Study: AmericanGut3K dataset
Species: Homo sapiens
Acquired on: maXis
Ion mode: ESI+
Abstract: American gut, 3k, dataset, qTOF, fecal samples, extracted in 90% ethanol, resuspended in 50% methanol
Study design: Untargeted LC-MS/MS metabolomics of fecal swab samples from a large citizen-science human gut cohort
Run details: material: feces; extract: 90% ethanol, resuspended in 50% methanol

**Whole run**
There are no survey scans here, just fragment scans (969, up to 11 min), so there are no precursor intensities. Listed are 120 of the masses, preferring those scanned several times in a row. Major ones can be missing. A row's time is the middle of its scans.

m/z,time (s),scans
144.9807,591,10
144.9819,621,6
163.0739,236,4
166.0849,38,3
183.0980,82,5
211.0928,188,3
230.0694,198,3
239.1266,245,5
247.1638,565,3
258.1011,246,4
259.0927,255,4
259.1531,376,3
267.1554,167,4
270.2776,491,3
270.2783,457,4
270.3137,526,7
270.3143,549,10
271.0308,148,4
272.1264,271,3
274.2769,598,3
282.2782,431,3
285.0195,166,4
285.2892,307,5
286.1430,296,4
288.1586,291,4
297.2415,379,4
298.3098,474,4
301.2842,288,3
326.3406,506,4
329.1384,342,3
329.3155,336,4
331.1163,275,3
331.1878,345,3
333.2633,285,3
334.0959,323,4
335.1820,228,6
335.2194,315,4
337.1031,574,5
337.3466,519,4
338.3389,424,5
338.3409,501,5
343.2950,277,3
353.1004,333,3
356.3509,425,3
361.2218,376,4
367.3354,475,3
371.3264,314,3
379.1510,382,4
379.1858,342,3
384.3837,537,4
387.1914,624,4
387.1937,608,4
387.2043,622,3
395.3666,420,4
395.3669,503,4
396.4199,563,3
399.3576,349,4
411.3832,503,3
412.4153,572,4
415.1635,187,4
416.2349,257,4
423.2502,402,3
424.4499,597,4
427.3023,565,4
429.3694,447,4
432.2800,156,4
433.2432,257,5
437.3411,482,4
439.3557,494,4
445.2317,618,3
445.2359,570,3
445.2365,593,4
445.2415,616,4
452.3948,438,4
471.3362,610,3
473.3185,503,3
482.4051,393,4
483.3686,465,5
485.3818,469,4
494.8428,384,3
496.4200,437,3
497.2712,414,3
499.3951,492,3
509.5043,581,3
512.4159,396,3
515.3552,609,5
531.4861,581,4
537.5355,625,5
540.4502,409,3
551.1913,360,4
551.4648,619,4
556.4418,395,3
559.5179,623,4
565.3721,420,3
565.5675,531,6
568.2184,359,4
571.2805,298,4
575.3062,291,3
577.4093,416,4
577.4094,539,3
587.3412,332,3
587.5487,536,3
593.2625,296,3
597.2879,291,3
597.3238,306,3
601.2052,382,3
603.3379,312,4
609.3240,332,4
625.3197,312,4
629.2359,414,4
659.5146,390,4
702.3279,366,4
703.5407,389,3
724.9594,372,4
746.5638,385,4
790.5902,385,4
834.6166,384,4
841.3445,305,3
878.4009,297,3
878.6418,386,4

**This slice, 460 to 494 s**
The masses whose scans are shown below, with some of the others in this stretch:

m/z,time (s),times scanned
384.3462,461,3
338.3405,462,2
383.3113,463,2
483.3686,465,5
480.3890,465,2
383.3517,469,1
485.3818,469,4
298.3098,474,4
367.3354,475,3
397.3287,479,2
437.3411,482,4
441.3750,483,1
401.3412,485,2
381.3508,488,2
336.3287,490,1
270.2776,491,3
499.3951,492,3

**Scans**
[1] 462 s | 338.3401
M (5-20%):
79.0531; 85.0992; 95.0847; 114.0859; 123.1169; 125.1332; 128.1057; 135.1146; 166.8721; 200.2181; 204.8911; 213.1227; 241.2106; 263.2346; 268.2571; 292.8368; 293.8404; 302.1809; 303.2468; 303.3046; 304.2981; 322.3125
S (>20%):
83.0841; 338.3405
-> Ion formula probably C22H44NO+. A better scan would help confirm this.

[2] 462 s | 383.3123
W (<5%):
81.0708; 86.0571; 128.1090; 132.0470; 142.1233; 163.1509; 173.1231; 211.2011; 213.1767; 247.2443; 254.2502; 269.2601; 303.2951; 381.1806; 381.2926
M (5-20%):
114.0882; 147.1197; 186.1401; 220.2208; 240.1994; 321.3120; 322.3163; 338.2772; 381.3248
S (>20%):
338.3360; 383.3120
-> Ion formula probably C21H44NaO4+. Another ion of the same compound would help confirm this.

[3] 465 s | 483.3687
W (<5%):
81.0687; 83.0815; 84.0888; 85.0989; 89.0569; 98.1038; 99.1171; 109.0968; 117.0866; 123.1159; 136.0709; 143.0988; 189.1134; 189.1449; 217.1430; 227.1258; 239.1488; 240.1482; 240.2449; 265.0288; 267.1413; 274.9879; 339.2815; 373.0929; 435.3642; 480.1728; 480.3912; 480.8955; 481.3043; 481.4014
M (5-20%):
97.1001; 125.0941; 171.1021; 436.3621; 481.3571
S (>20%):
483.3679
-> Precursor loses CH4S to 435.3642. Small ions: 171.1021 C9H15O3+, 123.1159 C9H15+, 99.1171 C7H15+, 97.1001 C7H13+. No confident formula. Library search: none.

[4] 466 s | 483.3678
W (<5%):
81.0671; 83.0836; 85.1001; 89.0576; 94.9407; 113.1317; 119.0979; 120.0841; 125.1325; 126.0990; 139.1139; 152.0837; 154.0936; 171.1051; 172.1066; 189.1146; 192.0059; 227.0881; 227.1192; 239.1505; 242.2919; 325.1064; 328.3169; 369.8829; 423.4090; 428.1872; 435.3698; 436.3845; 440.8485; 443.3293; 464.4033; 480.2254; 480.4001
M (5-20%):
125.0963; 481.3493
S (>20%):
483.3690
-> Small ions: 125.1325 C9H17+, 125.0963 C8H13O+, 113.1317 C8H17+, 85.1001 C6H13+. No confident formula. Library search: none.

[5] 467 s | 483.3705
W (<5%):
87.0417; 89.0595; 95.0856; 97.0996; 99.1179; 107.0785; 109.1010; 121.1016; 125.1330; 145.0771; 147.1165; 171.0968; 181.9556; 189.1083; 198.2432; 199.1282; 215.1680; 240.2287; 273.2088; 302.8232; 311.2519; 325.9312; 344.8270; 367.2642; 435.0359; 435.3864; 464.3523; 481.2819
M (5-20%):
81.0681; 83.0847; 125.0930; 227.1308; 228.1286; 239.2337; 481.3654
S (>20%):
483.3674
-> Small ions: 147.1165 C11H15+, 125.1330 C9H17+, 121.1016 C9H13+, 109.1010 C8H13+, 95.0856 C7H11+, 89.0595 C4H9O2+, 83.0847 C6H11+. No confident formula. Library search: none.

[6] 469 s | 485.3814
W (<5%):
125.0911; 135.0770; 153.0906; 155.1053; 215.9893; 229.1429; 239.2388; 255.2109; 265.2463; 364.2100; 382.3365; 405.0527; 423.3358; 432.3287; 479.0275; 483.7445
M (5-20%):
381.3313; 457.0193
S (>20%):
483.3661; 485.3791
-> Ion formula probably C28H53O6+. A better scan would help confirm this.

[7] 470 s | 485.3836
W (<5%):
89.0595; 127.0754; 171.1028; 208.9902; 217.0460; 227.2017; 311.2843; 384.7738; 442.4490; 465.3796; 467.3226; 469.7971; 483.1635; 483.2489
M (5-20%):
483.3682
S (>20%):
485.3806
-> Ion formula probably C28H53O6+. A better scan would help confirm this.

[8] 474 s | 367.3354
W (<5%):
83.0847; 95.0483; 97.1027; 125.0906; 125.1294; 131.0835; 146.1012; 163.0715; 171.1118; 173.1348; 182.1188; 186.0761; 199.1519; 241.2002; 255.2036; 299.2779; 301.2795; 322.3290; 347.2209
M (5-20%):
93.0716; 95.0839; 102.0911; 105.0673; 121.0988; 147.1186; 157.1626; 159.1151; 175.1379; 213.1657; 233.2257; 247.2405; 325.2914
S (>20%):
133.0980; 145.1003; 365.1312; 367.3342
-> Ion formula C27H43+; adduct and structure open.

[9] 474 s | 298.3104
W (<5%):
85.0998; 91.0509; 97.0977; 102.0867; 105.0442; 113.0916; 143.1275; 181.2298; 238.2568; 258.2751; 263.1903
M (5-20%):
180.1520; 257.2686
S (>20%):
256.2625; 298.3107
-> Ion C19H40NO+, likely [M+H]+ of C19H39NO; structure open. A better scan would help confirm this.
Candidates for C19H39NO [M+H]+, with the chance of each:
14% Palmitoylisopropylamide, CCCCCCCCCCCCCCCC(=O)NC(C)C
7% Hexadecanoic acid propylamide, CCCCCCCCCCCCCCCC(=O)NCCC
79% other
Peak formulas, by exact mass:
298.3107: precursor
256.2625: C16H34NO+ loss of C3H6

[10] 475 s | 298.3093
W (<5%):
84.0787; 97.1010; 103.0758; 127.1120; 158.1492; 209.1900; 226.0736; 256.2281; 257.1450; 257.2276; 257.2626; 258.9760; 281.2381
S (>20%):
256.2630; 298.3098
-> Ion C19H40NO+, likely [M+H]+ of C19H39NO; structure open. A better scan would help confirm this.
Peak formulas, by exact mass:
298.3098: precursor
256.2630: C16H34NO+ loss of C3H6
127.1120: C8H15O+

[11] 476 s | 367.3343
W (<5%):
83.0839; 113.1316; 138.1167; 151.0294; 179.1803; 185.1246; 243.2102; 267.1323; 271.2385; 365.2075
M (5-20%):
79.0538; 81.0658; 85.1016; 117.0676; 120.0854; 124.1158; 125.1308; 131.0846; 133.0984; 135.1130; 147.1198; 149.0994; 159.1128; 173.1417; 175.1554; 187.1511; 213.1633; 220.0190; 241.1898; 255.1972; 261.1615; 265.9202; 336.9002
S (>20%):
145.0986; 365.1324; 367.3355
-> Ion formula C27H43+; adduct and structure open. A better scan would help confirm this. Some main peaks are unassigned, so the spectrum may be mixed.

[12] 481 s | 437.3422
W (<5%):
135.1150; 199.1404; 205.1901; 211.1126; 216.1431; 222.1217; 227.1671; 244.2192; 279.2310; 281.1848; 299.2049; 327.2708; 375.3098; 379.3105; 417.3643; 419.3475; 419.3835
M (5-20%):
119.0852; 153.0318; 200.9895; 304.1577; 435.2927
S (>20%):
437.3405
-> Ion formula probably C30H45O2+. A better scan would help confirm this.

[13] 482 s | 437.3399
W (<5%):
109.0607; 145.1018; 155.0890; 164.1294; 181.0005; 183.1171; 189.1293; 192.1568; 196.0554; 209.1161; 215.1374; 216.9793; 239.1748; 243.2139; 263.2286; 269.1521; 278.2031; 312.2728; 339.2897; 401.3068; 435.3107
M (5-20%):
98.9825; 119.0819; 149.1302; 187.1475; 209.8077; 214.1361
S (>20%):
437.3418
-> Ion formula probably C30H45O2+. A better scan would help confirm this.

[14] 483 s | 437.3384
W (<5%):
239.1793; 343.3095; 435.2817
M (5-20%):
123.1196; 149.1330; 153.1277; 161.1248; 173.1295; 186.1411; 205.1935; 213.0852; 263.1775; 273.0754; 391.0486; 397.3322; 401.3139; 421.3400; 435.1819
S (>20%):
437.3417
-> Ion formula probably C30H45O2+. A better scan would help confirm this.

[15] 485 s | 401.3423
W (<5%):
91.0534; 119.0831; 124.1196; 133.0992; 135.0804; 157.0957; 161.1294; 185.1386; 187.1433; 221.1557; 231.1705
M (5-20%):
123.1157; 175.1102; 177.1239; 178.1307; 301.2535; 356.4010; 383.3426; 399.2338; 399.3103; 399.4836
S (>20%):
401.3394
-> Ion formula C27H45O2+; adduct and structure open. A better scan would help confirm this.

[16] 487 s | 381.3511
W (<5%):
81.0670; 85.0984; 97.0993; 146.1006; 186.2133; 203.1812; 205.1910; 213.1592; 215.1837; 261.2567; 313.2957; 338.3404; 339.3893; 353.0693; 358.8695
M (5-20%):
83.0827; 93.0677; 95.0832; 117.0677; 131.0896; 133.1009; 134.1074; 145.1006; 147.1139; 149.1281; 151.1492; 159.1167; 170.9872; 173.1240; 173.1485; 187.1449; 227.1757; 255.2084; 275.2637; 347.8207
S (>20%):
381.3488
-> Ion formula probably C28H45+.

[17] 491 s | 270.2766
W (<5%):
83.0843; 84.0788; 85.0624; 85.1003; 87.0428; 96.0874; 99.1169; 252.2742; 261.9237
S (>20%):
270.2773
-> Small ions: 85.1003 C6H13+. No confident formula. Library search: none.

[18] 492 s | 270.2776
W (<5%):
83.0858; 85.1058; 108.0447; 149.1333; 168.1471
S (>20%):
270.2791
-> Ion formula probably C17H36NO+. A better scan would help confirm this.

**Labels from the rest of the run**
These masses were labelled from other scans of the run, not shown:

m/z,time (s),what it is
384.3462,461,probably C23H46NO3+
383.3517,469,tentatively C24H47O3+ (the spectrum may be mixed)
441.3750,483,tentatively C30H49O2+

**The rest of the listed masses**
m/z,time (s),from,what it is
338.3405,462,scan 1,tentatively C22H44NO+
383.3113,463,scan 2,tentatively C21H44NaO4+
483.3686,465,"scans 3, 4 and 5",unlabelled
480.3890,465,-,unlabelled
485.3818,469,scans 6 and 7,tentatively C28H53O6+
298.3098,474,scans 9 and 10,probably C19H39NO [M+H]+
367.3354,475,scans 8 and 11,probably C27H43+
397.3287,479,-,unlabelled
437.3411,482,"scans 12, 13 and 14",tentatively C30H45O2+
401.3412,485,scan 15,probably C27H45O2+
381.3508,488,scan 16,tentatively C28H45+
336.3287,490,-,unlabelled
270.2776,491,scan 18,tentatively C17H36NO+
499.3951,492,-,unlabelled